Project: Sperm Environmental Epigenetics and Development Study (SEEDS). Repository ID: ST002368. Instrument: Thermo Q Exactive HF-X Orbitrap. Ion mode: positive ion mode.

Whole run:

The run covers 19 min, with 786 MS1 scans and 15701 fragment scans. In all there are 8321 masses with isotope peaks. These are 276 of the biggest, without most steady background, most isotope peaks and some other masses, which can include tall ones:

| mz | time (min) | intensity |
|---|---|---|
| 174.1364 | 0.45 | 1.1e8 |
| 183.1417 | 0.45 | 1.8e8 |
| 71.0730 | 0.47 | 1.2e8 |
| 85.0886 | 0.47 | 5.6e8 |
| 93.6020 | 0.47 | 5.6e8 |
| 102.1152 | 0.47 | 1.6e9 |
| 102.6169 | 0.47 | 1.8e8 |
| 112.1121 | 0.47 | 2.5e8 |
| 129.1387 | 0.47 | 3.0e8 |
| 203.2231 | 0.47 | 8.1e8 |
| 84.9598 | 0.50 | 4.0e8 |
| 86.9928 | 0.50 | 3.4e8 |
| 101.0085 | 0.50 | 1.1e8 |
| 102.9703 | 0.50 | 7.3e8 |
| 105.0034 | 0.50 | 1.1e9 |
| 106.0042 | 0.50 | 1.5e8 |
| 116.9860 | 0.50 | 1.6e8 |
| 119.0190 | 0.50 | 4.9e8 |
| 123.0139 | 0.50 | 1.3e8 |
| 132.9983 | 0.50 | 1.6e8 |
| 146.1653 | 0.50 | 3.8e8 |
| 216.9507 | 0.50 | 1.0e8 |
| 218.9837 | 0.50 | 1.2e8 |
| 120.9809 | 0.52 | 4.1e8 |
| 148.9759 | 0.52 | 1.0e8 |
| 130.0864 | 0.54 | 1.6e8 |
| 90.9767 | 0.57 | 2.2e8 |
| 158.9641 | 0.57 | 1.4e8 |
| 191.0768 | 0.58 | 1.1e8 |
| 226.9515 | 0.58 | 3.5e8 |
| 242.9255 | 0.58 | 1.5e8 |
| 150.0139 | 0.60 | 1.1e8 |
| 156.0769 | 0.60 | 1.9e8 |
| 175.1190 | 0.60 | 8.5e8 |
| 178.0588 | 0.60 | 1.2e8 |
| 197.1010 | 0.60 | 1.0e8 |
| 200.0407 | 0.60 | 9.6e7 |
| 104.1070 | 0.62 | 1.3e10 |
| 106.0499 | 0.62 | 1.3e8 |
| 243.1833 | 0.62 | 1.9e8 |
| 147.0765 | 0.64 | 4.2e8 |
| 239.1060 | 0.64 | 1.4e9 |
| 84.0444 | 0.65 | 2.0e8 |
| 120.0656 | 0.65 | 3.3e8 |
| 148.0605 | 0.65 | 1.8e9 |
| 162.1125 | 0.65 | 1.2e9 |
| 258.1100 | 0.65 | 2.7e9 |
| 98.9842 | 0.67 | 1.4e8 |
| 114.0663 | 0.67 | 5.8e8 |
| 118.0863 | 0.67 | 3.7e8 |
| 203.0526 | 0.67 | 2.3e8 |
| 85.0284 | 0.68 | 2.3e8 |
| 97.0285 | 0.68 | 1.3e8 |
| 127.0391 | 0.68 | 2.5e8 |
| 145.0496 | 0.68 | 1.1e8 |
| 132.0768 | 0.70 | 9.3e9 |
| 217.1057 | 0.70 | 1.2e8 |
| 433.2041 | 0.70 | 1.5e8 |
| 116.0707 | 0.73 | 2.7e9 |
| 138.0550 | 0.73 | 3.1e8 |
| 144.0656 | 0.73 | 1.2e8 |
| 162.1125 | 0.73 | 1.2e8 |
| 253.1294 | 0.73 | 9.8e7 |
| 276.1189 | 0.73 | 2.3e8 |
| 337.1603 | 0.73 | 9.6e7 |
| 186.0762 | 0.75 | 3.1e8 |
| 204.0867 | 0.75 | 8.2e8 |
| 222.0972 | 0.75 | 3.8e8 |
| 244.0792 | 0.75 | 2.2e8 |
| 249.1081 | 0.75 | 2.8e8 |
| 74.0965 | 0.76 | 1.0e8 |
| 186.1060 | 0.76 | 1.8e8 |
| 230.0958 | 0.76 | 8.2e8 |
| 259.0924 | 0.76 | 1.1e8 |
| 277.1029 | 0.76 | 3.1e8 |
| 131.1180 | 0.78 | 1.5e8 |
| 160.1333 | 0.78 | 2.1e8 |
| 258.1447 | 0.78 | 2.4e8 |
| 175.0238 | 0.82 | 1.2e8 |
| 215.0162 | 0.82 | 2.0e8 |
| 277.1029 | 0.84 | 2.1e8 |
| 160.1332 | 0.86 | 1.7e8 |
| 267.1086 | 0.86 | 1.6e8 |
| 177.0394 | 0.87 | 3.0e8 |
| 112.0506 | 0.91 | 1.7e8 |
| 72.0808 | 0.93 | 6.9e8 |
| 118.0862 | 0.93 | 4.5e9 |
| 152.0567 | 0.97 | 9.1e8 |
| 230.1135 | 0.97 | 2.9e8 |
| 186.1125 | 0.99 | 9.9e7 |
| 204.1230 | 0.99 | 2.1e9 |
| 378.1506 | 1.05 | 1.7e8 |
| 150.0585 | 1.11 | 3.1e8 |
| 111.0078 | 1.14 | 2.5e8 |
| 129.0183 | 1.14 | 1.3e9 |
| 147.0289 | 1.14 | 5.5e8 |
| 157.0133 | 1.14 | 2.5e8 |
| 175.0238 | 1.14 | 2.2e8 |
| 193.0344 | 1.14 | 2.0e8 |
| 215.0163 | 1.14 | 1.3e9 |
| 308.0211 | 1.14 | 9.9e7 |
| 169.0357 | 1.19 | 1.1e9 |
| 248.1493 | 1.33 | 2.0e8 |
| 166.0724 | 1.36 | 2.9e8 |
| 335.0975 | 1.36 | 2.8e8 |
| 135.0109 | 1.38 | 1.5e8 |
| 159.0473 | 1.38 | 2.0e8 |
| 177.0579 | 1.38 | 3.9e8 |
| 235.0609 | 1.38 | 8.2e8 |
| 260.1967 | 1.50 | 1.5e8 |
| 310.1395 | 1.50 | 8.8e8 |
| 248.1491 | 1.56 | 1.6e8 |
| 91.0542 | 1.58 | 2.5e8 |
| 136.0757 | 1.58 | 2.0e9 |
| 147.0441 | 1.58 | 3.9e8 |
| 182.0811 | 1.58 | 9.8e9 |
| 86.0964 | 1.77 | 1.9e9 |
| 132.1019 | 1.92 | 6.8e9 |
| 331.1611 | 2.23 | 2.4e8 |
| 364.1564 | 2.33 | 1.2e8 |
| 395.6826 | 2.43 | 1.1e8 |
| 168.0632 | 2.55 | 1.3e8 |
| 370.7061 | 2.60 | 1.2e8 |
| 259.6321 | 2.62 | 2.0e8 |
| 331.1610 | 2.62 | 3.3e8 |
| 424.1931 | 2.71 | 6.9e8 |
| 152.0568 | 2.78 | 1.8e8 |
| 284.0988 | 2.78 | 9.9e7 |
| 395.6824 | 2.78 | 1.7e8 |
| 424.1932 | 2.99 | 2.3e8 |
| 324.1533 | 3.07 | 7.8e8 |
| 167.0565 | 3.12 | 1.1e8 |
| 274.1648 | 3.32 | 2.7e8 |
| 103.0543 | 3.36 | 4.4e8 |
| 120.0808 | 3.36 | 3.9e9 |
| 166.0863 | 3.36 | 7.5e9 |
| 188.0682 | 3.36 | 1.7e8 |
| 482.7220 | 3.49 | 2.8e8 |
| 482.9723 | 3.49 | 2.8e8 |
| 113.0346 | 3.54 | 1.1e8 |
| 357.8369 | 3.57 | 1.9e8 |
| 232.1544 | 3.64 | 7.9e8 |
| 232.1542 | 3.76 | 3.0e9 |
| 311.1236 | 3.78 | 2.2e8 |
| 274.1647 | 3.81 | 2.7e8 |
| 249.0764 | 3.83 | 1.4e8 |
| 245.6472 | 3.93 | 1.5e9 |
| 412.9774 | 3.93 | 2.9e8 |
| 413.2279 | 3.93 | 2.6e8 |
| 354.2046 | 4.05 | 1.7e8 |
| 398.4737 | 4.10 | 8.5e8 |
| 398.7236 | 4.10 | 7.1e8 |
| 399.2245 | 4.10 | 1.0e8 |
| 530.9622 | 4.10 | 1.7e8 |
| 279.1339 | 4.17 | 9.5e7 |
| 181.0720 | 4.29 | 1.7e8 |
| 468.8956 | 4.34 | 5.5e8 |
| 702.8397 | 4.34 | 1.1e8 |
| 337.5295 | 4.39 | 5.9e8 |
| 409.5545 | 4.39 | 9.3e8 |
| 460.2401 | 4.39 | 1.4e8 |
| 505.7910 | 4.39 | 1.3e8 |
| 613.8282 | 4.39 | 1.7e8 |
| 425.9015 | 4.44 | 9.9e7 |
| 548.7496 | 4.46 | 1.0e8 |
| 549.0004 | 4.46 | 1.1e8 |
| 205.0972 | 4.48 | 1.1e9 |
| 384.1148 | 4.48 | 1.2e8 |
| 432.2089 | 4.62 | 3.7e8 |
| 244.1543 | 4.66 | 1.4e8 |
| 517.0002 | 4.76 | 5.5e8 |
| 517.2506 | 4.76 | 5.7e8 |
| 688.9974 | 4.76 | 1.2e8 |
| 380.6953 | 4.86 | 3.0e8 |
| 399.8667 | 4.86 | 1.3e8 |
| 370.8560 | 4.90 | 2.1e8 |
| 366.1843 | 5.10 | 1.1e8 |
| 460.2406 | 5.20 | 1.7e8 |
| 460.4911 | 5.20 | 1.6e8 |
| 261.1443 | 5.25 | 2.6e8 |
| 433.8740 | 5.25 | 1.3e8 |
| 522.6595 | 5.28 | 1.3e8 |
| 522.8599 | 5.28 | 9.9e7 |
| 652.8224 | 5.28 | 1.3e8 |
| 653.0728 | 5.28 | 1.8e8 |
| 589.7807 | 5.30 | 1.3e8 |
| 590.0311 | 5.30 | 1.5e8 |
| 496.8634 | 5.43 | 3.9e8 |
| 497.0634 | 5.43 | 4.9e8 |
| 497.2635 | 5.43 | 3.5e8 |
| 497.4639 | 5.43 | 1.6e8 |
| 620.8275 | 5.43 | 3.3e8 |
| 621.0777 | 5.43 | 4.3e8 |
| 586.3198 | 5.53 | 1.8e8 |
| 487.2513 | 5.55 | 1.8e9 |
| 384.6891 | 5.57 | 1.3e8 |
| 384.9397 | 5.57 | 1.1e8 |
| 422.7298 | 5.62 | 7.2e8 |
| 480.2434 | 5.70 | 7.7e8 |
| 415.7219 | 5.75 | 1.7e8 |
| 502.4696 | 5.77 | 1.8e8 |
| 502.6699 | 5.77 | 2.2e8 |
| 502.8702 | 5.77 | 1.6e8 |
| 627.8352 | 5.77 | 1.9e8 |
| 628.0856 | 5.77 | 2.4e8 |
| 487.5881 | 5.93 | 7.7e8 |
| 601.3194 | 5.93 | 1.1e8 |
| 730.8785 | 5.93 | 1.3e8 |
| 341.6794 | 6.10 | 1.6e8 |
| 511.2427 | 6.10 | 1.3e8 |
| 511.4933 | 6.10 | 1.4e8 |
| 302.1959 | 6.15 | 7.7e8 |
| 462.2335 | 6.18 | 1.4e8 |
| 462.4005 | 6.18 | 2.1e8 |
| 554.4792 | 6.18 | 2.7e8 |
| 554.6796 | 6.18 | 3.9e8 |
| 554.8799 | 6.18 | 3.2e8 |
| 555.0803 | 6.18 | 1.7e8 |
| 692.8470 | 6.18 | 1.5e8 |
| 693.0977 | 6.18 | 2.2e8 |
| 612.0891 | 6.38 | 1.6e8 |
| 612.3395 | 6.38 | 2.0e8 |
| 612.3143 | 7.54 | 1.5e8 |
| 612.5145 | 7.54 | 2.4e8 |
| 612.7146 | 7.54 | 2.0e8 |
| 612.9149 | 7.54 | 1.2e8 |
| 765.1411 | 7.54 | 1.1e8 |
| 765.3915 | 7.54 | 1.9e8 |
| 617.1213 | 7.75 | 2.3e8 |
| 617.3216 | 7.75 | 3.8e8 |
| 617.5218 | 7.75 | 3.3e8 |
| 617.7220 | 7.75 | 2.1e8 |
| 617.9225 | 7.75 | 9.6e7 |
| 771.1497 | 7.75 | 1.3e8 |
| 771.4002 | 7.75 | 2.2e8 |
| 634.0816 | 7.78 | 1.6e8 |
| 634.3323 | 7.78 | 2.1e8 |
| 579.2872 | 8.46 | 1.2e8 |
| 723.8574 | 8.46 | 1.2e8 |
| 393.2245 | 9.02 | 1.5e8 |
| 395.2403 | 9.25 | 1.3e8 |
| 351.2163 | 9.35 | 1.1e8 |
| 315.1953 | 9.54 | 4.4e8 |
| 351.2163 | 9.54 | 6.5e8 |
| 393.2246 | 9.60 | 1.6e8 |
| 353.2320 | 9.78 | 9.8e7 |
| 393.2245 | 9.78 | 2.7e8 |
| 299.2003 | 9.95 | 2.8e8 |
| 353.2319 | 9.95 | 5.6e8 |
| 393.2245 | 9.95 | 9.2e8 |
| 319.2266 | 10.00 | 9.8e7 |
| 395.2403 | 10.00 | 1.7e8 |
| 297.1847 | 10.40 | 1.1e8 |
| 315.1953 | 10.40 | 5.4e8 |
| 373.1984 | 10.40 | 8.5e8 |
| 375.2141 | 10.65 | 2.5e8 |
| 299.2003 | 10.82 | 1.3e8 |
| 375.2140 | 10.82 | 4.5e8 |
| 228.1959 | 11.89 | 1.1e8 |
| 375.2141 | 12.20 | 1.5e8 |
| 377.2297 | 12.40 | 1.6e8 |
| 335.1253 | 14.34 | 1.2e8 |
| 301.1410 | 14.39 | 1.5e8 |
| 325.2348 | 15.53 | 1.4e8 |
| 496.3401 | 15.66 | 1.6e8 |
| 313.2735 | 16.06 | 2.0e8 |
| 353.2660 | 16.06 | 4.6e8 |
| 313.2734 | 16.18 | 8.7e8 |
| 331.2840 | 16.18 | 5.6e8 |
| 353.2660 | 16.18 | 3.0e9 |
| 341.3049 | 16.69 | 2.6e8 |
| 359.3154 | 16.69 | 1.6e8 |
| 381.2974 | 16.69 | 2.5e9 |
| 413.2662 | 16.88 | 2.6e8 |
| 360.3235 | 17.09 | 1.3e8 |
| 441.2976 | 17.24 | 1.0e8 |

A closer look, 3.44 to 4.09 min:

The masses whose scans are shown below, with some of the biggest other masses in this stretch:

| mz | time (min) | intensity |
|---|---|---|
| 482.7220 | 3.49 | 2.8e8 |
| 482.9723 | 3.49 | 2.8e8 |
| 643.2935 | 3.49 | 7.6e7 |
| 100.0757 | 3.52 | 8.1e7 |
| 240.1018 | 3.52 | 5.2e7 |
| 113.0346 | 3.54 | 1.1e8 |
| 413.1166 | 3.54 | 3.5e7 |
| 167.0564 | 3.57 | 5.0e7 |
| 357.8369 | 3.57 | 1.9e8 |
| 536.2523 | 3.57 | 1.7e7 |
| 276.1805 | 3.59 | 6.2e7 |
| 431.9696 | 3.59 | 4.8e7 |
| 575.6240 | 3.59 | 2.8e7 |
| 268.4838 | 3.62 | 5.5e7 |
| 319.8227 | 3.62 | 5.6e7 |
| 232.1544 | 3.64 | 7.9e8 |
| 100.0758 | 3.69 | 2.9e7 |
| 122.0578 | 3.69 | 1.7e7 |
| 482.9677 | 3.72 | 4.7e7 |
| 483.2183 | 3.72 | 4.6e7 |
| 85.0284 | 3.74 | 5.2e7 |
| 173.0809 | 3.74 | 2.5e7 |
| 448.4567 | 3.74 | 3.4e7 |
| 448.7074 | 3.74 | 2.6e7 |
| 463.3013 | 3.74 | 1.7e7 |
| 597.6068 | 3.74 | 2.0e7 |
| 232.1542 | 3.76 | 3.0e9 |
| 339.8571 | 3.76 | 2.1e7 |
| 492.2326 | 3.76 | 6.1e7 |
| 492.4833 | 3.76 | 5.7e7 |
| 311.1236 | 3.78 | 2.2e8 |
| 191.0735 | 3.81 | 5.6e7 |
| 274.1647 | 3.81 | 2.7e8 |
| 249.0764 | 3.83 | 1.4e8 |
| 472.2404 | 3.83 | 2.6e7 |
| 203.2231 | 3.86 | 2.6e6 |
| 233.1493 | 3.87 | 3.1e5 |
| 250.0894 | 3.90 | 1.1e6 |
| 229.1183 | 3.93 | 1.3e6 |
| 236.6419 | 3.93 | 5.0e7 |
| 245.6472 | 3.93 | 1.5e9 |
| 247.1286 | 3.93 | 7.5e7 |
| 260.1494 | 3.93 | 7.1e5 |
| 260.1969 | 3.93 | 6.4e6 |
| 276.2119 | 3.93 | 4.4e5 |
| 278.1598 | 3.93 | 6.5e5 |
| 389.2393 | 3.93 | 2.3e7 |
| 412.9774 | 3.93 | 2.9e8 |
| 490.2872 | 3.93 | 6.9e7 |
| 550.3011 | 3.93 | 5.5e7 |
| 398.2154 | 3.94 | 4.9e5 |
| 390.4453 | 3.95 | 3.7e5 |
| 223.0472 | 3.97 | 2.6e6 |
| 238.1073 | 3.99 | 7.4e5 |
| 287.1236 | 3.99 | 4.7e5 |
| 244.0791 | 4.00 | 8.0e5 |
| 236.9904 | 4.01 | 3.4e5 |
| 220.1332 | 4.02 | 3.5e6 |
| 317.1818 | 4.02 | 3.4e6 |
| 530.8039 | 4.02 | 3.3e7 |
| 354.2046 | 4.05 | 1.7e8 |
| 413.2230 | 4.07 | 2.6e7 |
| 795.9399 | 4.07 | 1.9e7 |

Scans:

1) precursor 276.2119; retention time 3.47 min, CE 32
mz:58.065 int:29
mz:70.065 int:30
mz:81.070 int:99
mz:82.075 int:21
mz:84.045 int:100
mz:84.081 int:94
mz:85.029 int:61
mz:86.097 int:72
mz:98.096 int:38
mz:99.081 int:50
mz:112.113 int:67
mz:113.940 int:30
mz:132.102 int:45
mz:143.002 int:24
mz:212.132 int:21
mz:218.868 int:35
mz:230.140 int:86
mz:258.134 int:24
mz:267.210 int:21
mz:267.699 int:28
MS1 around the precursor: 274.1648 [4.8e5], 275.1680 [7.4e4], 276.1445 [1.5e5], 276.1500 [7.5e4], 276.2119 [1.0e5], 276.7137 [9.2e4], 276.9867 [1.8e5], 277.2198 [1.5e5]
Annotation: By mass alone: 98.096 C6H12N+, 86.097 C5H12N+, 84.081 C5H10N+, 70.065 C4H8N+, 58.065 C3H8N+. Possible markers: 86.097 (leucine or isoleucine immonium), 84.081 (lysine or pipecolate immonium), 70.065 (proline immonium). The spectrum may be mixed.

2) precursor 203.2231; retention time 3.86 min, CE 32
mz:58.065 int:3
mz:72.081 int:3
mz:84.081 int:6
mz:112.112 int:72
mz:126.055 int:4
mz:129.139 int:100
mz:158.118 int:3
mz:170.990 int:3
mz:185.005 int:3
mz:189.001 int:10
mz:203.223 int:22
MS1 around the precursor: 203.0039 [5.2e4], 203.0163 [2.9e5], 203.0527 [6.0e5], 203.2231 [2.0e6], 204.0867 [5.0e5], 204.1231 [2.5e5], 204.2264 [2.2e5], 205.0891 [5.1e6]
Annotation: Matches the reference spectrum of Spermine. Formula C10H26N4, ion [M+H]+, structure C(CCN)NCCCCNCCCN. (Organic nitrogen compounds > Organonitrogen compounds).
Peak assignments: 58.065 = C3H8N+; 72.081 = C4H10N+; 84.081 = C5H10N+; 129.139 = C7H17N2+ (piece *CCCCNCCCN); 203.223 = C10H27N4+ precursor

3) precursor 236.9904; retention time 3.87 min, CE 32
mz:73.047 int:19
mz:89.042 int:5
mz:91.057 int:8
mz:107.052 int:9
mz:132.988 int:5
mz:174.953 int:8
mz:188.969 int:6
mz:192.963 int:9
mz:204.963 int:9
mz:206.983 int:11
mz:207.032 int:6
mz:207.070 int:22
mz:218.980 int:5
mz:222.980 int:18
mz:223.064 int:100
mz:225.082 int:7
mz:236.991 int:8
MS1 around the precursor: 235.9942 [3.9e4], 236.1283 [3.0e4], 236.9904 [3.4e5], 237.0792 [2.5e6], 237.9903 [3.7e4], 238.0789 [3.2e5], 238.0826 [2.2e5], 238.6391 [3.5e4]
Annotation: Likely siloxane background ion. Confidence 0.95. The spectrum may be mixed.

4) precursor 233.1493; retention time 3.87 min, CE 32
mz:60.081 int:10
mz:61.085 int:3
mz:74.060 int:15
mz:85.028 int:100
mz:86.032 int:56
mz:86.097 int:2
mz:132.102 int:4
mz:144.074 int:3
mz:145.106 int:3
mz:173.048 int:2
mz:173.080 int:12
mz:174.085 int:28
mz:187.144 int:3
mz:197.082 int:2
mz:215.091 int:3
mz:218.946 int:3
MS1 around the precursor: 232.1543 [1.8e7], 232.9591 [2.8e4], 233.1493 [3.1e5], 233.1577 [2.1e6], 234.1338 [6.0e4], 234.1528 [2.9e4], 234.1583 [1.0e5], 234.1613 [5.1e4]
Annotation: By mass alone: 85.028 C4H5O2+, 74.060 C3H8NO+, 60.081 C3H10N+. Possible markers: 85.028 (the acylcarnitine marker). The spectrum may be mixed.

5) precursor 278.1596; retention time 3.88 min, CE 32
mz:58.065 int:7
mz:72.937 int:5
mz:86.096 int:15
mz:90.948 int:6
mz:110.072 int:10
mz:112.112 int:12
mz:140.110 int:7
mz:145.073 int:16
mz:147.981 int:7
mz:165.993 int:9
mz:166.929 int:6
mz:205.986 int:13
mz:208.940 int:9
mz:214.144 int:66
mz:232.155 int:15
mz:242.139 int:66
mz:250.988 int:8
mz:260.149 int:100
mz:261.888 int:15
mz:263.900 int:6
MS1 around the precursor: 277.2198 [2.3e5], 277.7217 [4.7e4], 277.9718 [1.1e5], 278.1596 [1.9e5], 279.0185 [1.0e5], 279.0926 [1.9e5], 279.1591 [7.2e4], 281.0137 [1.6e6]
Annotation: C12H24NO6+; most likely C12H23NO6 as [M+H]+. No structure assigned. Confidence 0.79. Likely class: Carboxylic acids and derivatives. The spectrum may be mixed.
Peak assignments: 58.065 = C3H8N+; 86.096 = C5H12N+; 112.112 = C7H14N+; 214.144 = C11H20NO3+ loss of CH2O2 + H2O; 232.155 = C11H22NO4+ loss of CH2O2; 242.139 = C12H20NO4+ loss of 2 H2O; 260.149 = C12H22NO5+ loss of H2O

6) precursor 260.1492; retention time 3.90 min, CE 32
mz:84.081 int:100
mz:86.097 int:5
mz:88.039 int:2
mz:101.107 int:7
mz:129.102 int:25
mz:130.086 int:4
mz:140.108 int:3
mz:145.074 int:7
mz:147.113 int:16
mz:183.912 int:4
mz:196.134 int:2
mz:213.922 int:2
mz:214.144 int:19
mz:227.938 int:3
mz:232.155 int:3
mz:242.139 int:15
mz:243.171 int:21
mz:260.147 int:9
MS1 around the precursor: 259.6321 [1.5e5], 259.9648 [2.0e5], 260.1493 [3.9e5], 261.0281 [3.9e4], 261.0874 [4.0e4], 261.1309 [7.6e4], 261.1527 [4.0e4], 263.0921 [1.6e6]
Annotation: C12H22NO5+; most likely C12H21NO5 as [M+H]+. No structure assigned. Confidence 0.91. Likely class: Carboxylic acids and derivatives.
Peak assignments: 84.081 = C5H10N+; 86.097 = C5H12N+; 214.144 = C11H20NO3+ loss of CH2O2; 242.139 = C12H20NO4+ loss of H2O; 260.147 = C12H22NO5+ precursor

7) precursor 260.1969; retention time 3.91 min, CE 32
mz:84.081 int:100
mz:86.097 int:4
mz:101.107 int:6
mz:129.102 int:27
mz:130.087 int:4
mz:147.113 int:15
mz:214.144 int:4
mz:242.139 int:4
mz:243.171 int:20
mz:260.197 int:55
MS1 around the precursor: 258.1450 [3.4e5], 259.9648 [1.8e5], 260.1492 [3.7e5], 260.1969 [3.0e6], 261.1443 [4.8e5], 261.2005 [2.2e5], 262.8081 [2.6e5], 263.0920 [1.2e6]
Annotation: Putatively H-Lys-Leu-OH (C12H25N3O3, [M+H]+): CC(C)CC(NC(=O)C(N)CCCCN)C(=O)O Could also be Lysyl-Isoleucine (CCC(C)C(NC(=O)C(N)CCCCN)C(=O)O). Compound class: Organic acids and derivatives / Carboxylic acids and derivatives.
Peak assignments: 84.081 = C5H10N+; 86.097 = C5H12N+; 101.107 = C5H13N2+; 129.102 = C6H13N2O+; 130.087 = C6H12NO2+; 147.113 = C6H15N2O2+; 243.171 = C12H23N2O3+ loss of NH3; 260.197 = C12H26N3O3+ precursor

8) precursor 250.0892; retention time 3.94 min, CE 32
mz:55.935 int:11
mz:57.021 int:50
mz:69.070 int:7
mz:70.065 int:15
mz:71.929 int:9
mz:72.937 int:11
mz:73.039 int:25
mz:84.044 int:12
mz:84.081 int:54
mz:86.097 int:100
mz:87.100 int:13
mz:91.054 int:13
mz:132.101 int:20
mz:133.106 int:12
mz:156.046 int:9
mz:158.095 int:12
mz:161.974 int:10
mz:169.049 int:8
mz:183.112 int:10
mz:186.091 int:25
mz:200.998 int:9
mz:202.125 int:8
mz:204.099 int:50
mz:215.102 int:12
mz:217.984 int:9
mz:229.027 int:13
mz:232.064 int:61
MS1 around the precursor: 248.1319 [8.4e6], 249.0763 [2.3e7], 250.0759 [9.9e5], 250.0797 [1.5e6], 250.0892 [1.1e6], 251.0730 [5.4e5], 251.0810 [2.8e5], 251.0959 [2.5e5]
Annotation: By mass alone: 91.054 C7H7+, 86.097 C5H12N+, 84.081 C5H10N+, 84.044 C4H6NO+, 73.039 C2H5N2O+, 70.065 C4H8N+, 69.070 C5H9+. Possible markers: 86.097 (leucine or isoleucine immonium), 84.081 (lysine or pipecolate immonium). The spectrum may be mixed.

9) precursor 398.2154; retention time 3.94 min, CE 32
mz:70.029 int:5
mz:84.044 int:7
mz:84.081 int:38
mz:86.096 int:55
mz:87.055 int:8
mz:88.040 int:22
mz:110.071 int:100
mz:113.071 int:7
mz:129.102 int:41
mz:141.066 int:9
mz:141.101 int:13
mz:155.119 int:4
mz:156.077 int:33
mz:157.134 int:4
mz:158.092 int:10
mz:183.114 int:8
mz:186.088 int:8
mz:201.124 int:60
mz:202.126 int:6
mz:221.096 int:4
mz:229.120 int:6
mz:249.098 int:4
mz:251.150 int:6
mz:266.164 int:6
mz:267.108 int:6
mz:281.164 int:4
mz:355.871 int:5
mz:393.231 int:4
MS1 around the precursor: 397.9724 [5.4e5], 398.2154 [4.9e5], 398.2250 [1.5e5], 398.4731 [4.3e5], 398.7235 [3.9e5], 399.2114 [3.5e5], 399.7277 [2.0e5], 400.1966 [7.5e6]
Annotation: By mass alone: 156.077 C6H10N3O2+, 141.066 C6H9N2O2+, 129.102 C6H13N2O+, 113.071 C5H9N2O+, 110.071 C5H8N3+, 88.040 C3H6NO2+, 87.055 C3H7N2O+, 86.096 C5H12N+, 84.081 C5H10N+, 84.044 C4H6NO+. Possible markers: 110.071 (histidine immonium), 86.096 (leucine or isoleucine immonium), 84.081 (lysine or pipecolate immonium). The spectrum may be mixed.

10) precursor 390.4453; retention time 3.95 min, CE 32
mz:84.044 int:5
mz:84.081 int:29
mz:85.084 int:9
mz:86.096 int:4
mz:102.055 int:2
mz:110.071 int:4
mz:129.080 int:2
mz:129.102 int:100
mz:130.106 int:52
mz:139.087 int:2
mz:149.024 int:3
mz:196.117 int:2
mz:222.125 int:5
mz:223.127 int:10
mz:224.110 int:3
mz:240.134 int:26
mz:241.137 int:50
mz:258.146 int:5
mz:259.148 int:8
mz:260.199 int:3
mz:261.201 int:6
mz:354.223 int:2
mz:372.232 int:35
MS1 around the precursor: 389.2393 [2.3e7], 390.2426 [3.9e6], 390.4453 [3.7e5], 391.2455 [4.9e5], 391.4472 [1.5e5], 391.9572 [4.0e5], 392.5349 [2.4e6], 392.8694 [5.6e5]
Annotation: By mass alone: 129.102 C6H13N2O+, 84.081 C5H10N+, 84.044 C4H6NO+. Possible markers: 84.081 (lysine or pipecolate immonium). The spectrum may be mixed.

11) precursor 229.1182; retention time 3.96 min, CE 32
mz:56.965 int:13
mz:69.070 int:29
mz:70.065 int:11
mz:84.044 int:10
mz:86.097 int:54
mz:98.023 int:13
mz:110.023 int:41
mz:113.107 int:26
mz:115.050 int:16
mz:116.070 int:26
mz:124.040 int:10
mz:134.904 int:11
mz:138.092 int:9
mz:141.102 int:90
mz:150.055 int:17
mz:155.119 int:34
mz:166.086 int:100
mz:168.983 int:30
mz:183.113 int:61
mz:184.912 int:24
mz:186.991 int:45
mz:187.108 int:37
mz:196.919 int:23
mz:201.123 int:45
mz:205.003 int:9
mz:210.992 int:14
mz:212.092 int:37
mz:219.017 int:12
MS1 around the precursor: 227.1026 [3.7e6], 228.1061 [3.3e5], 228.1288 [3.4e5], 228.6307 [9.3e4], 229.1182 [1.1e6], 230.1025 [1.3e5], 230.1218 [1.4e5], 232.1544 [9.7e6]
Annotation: Composition C10H17N2O4+; not identified further. Confidence 1.00. Likely class: Carboxylic acids and derivatives.
Peak assignments: 69.070 = C5H9+; 70.065 = C4H8N+; 84.044 = C4H6NO+; 86.097 = C5H12N+; 98.023 = C4H4NO2+; 110.023 = C5H4NO2+; 113.107 = C6H13N2+; 115.050 = C4H7N2O2+; 116.070 = C5H10NO2+; 124.040 = C6H6NO2+; 138.092 = C8H12NO+ loss of C2H5NO3; 141.102 = C7H13N2O+ loss of C3H4O3; 150.055 = C8H8NO2+; 155.119 = C8H15N2O+ loss of C2H2O3; 166.086 = C9H12NO2+ loss of CH5NO2; 183.113 = C9H15N2O2+ loss of CH2O2; 187.108 = C8H15N2O3+ loss of C2H2O; 201.123 = C9H17N2O3+ loss of CO; 212.092 = C10H14NO4+ loss of NH3

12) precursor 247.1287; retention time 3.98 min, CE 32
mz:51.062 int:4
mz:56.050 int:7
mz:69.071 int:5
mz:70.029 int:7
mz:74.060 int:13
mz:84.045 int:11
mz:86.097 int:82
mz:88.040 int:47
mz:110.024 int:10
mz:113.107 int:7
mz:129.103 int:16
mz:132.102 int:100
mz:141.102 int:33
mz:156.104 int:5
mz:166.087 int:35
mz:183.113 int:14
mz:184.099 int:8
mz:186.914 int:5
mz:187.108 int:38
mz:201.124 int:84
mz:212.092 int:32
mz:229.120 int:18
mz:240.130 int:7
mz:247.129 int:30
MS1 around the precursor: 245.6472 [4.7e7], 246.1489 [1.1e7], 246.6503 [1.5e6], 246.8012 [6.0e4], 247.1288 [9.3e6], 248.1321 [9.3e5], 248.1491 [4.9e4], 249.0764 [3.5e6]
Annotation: C10H18N2O5, seen as [M+H]+. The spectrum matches aspartylleucine, CC(C)CC(NC(=O)C(N)CC(=O)O)C(=O)O (MSI level 2). Stereochemistry is not determined. Belongs to Carboxylic acids and derivatives.
Peak assignments: 56.050 = C3H6N+; 70.029 = C3H4NO+; 74.060 = C3H8NO+; 84.045 = C4H6NO+; 86.097 = C5H12N+; 88.040 = C3H6NO2+; 110.024 = C5H4NO2+; 113.107 = C6H13N2+; 129.103 = C6H13N2O+; 132.102 = C6H14NO2+; 141.102 = C7H13N2O+; 183.113 = C9H15N2O2+ loss of CH2O2 + H2O; 187.108 = C8H15N2O3+ loss of C2H4O2; 201.124 = C9H17N2O3+ loss of CH2O2; 212.092 = C10H14NO4+ loss of H2O + NH3; 247.129 = C10H19N2O5+ precursor

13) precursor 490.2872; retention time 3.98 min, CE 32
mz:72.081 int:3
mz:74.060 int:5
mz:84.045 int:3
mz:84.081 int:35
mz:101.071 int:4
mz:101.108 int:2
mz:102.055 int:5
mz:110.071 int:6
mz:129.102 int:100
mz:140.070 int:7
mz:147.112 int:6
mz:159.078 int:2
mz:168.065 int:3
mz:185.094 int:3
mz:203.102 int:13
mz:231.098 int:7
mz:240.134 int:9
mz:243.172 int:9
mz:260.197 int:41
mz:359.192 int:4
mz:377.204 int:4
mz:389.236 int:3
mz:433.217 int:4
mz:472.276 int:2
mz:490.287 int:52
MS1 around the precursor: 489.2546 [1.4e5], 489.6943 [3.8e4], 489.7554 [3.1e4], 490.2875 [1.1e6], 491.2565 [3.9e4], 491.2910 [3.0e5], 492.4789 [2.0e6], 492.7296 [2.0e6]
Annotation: C21H40N5O8+; most likely C21H39N5O8 as [M+H]+. No structure assigned. Confidence 1.00.
Peak assignments: 74.060 = C3H8NO+; 84.081 = C5H10N+; 102.055 = C4H8NO2+; 110.071 = C5H8N3+; 129.102 = C6H13N2O+; 140.070 = C7H10NO2+; 203.102 = C8H15N2O4+; 231.098 = C9H15N2O5+; 240.134 = C11H18N3O3+; 260.197 = C12H26N3O3+; 359.192 = C15H27N4O6+; 490.287 = C21H40N5O8+ precursor
Candidates for C21H39N5O8 [M+H]+, with the chance of each: CC(C)CC(NC(=O)C(CCCCN)NC(=O)C(CCC(=O)O)NC(=O)C(N)C(C)O)C(=O)O (in silico), p=0.10; CCC(C)C(NC(=O)C(CCCCN)NC(=O)C(CCC(=O)O)NC(=O)C(N)C(C)O)C(=O)O (in silico), p=0.03; none of these, p=0.87

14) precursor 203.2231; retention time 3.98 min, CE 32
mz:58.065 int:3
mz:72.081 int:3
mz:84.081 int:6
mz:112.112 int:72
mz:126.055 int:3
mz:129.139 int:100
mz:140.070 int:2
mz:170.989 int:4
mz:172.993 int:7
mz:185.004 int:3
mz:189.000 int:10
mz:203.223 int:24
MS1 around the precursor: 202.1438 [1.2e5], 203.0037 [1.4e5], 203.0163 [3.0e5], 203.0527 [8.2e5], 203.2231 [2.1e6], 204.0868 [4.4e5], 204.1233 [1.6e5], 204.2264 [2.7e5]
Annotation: C10H26N4, seen as [M+H]+. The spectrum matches Spermine, NCCCNCCCCNCCCN (MSI level 2). Class: Organic nitrogen compounds / Organonitrogen compounds.
Peak assignments: 58.065 = C3H8N+; 72.081 = C4H10N+; 84.081 = C5H10N+; 129.139 = C7H17N2+ (piece *CCCCNCCCN); 203.223 = C10H27N4+ precursor

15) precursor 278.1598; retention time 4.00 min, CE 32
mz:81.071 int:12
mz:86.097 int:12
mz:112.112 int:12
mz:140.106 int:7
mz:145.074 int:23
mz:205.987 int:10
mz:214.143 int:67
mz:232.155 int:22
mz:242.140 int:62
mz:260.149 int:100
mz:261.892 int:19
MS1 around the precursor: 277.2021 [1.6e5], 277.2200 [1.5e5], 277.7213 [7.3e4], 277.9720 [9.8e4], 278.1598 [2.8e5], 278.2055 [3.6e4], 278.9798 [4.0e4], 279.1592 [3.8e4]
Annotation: C12H24NO6+; most likely C12H23NO6 as [M+H]+. No structure assigned. Confidence 0.95.
Peak assignments: 81.071 = C6H9+; 86.097 = C5H12N+; 112.112 = C7H14N+; 214.143 = C11H20NO3+ loss of CH2O2 + H2O; 232.155 = C11H22NO4+ loss of CH2O2; 242.140 = C12H20NO4+ loss of 2 H2O; 260.149 = C12H22NO5+ loss of H2O

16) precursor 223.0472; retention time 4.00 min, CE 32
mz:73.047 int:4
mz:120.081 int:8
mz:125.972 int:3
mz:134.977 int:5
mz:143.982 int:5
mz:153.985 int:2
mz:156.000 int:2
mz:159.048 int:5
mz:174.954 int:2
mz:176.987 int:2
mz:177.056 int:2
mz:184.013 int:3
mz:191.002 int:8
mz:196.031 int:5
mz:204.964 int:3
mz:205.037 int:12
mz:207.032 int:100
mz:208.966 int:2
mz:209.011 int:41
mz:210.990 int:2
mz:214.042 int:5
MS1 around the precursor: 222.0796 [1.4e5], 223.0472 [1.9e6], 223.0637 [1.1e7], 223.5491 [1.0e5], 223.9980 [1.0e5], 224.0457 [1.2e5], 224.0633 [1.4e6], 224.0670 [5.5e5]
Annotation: Likely metal adduct ion. Confidence 0.95. The spectrum may be mixed.

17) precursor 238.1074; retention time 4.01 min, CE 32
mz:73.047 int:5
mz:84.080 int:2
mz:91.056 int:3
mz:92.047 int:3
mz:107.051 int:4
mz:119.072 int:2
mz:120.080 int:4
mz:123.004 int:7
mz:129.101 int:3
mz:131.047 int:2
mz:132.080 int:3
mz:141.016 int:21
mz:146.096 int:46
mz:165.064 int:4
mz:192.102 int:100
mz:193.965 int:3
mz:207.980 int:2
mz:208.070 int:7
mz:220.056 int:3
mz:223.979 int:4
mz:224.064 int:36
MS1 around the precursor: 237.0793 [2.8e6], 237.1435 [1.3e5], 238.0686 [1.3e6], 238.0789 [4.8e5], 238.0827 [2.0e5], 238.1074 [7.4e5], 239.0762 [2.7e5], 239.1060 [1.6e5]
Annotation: [M+H]+ of C12H15NO4; best candidate, uncertain: 1-carboxyethylphenylalanine, CC(NC(Cc1ccccc1)C(=O)O)C(=O)O. Confidence 0.52. Likely class: Carboxylic acids and derivatives. The spectrum may be mixed.
Peak assignments: 146.096 = C10H12N+ loss of C2H4O4; 192.102 = C11H14NO2+ loss of CH2O2
Candidates for C12H15NO4 [M+H]+, with the chance of each: 1-carboxyethylphenylalanine, CC(NC(Cc1ccccc1)C(=O)O)C(=O)O, p=0.52; none of these, p=0.48

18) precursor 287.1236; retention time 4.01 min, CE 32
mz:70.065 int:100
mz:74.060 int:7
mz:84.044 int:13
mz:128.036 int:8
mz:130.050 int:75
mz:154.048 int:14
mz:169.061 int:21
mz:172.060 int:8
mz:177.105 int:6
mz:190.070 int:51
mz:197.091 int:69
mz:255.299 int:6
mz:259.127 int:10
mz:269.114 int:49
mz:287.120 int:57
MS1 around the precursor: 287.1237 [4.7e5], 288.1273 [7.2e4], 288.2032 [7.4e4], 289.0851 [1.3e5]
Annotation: Precursor loses H2O to 269.114, C8H13NO5 to 84.044. By mass alone: 169.061 C7H9N2O3+, 130.050 C5H8NO3+, 84.044 C4H6NO+, 74.060 C3H8NO+, 70.065 C4H8N+. Possible markers: 70.065 (proline immonium).

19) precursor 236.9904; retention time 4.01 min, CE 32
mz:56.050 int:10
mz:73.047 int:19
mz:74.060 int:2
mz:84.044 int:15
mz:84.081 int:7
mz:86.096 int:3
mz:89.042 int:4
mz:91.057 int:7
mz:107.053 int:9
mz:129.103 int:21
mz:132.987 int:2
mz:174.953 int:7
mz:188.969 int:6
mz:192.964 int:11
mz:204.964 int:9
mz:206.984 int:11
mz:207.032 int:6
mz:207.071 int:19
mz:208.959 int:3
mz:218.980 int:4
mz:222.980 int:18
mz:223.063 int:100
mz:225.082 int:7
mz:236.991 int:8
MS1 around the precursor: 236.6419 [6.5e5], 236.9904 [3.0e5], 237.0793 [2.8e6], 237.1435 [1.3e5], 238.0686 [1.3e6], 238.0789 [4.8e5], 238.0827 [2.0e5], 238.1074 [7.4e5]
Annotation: Likely siloxane background ion. Confidence 0.95. The spectrum may be mixed.

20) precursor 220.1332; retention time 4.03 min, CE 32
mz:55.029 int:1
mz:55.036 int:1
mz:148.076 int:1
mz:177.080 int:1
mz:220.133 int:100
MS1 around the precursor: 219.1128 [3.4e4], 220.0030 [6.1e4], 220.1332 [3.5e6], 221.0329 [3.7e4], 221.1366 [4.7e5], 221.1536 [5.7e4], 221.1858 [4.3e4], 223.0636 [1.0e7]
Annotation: Ion formula probably C13H18NO2+.

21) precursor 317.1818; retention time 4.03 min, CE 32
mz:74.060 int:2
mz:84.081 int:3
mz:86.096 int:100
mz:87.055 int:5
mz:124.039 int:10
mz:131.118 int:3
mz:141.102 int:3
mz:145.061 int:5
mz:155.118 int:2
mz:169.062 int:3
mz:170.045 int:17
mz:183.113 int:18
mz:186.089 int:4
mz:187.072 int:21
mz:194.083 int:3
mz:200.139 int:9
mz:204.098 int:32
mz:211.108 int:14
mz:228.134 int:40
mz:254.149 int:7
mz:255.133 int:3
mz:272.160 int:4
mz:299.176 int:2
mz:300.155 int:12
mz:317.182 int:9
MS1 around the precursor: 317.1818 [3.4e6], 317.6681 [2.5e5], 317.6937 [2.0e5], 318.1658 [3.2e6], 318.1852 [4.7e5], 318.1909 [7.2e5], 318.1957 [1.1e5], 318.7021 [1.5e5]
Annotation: [M+H]+ of C13H24N4O5; a weak lead is Leu-Asn-Ala, CC(C)CC(N)C(=O)NC(CC(N)=O)C(=O)NC(C)C(=O)O or something close to it. Confidence 0.51. Likely class: Polypeptides.
Peak assignments: 86.096 = C5H12N+; 87.055 = C3H7N2O+; 124.039 = C6H6NO2+; 145.061 = C5H9N2O3+; 170.045 = C7H8NO4+; 183.113 = C9H15N2O2+; 187.072 = C7H11N2O4+; 200.139 = C9H18N3O2+; 204.098 = C7H14N3O4+; 211.108 = C10H15N2O3+; 228.134 = C10H18N3O3+ loss of C3H7NO2; 254.149 = C12H20N3O3+ loss of CH5NO2; 300.155 = C13H22N3O5+ loss of NH3; 317.182 = C13H25N4O5+ precursor
Candidates for C13H24N4O5 [M+H]+, with the chance of each: Leu-Asn-Ala, CC(C)CC(N)C(=O)NC(CC(N)=O)C(=O)NC(C)C(=O)O, p=0.20; Ile-Asn-Ala, CCC(C)C(N)C(=O)NC(CC(N)=O)C(=O)NC(C)C(=O)O, p=0.13; none of these, p=0.67

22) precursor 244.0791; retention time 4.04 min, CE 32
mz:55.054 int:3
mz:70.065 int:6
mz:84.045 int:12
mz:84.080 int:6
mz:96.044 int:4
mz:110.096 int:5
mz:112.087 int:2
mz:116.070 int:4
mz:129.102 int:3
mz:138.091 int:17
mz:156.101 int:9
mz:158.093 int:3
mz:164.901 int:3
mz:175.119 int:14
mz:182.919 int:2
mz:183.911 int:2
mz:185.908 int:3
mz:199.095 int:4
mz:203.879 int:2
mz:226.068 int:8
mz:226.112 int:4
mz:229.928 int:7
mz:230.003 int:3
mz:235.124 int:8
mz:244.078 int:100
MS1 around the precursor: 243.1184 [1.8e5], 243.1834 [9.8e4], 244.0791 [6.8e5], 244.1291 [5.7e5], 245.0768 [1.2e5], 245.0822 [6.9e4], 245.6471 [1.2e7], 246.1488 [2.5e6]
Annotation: Composition C8H15NNaO6+; not identified further. This scan alone may not settle the call.

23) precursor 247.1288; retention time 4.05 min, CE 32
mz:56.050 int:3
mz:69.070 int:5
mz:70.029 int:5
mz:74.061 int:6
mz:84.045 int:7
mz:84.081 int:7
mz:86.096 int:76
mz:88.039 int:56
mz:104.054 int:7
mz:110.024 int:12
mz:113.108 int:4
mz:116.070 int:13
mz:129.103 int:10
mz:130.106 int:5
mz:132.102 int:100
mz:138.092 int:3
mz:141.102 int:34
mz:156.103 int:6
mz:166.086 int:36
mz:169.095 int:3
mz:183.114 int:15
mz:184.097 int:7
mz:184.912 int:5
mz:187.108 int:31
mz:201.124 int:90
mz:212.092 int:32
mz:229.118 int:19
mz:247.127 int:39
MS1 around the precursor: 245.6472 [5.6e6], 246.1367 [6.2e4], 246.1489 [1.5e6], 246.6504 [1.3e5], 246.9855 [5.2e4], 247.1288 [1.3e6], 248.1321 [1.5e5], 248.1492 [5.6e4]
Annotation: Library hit: aspartylleucine; C10H18N2O5; [M+H]+; CC(C)CC(NC(=O)C(N)CC(=O)O)C(=O)O. A positional isomer or stereoisomer could give the same spectrum. Compound class: Organic acids and derivatives / Carboxylic acids and derivatives.
Peak assignments: 56.050 = C3H6N+; 69.070 = C5H9+; 70.029 = C3H4NO+; 74.061 = C3H8NO+; 84.045 = C4H6NO+; 84.081 = C5H10N+; 86.096 = C5H12N+; 88.039 = C3H6NO2+; 110.024 = C5H4NO2+; 113.108 = C6H13N2+; 116.070 = C5H10NO2+; 129.103 = C6H13N2O+; 132.102 = C6H14NO2+; 141.102 = C7H13N2O+; 156.103 = C8H14NO2+ loss of C2H5NO3; 166.086 = C9H12NO2+; 183.114 = C9H15N2O2+ loss of CH2O2 + H2O; 184.097 = C9H14NO3+ loss of CH5NO2; 187.108 = C8H15N2O3+ loss of C2H4O2; 201.124 = C9H17N2O3+ loss of CH2O2; 212.092 = C10H14NO4+ loss of H2O + NH3; 229.118 = C10H17N2O4+ loss of H2O; 247.127 = C10H19N2O5+ precursor

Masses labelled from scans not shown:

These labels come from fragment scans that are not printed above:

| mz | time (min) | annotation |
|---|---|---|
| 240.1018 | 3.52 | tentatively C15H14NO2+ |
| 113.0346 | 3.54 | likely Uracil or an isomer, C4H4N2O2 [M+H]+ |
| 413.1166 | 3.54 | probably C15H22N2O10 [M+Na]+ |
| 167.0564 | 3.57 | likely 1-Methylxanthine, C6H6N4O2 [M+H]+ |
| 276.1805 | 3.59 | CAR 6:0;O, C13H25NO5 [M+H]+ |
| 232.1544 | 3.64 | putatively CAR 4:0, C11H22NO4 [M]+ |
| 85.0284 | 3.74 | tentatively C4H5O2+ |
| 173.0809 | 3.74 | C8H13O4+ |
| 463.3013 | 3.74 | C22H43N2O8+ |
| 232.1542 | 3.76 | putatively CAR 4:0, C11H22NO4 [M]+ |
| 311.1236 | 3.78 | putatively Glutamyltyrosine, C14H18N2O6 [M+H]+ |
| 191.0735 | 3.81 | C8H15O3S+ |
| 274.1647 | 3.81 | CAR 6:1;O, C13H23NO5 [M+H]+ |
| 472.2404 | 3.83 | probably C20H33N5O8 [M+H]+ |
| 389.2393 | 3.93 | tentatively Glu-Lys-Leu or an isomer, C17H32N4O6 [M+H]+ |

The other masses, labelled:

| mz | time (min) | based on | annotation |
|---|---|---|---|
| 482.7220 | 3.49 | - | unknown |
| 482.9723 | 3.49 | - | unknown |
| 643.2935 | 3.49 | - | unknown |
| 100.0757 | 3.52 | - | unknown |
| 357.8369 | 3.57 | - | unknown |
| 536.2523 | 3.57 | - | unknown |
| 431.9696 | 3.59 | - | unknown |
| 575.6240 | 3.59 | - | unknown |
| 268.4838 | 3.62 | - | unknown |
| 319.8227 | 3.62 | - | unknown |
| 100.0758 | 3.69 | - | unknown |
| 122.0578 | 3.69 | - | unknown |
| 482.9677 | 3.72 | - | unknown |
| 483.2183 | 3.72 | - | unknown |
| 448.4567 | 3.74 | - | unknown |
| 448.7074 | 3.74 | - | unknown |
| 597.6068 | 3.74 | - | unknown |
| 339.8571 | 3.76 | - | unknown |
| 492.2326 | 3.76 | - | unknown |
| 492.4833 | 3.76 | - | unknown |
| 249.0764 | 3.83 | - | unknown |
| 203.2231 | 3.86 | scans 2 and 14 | putatively Spermine, C10H26N4 [M+H]+ |
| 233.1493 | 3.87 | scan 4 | unknown |
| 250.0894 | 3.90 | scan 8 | unknown |
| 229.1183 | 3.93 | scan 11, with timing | probably [M+H-H2O]+ of the molecule that gives 247.1286 (putatively aspartylleucine or an isomer) |
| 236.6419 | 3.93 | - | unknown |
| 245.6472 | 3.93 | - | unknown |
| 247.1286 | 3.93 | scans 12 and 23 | putatively aspartylleucine or an isomer, C10H18N2O5 [M+H]+ |
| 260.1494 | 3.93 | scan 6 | probably C12H21NO5 [M+H]+ |
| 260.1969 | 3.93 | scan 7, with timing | putatively H-Lys-Leu-OH or an isomer, C12H25N3O3 [M+H]+, though it may just be an in-source fragment of the molecule that gives 490.2872 (C21H39N5O8) |
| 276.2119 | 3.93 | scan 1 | unknown |
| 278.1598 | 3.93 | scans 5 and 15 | probably C12H23NO6 [M+H]+ (the spectrum may be mixed) |
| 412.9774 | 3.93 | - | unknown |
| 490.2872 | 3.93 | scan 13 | probably C21H39N5O8 [M+H]+ |
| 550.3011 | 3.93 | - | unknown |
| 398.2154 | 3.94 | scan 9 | unknown |
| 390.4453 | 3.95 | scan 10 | unknown |
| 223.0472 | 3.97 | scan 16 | probably a metal adduct ion |
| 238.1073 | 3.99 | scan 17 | tentatively 1-carboxyethylphenylalanine, C12H15NO4 [M+H]+ (the spectrum may be mixed) |
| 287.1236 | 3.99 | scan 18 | unknown |
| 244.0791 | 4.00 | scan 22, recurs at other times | probably C8H15NNaO6+ (perhaps background, or a peak's tail) |
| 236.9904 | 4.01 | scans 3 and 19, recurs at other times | probably a siloxane background ion (perhaps background, or a peak's tail) |
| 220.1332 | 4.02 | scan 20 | tentatively C13H18NO2+ |
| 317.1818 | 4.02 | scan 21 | tentatively Leu-Asn-Ala or an isomer, C13H24N4O5 [M+H]+ |
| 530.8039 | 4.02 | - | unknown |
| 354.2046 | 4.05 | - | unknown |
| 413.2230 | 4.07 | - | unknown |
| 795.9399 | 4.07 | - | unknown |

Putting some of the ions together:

- At 3.93 min, 2 masses probably come from one molecule, putatively aspartylleucine or an isomer (C10H18N2O5): 247.1286 [M+H]+ and 229.1183 [M+H-H2O]+.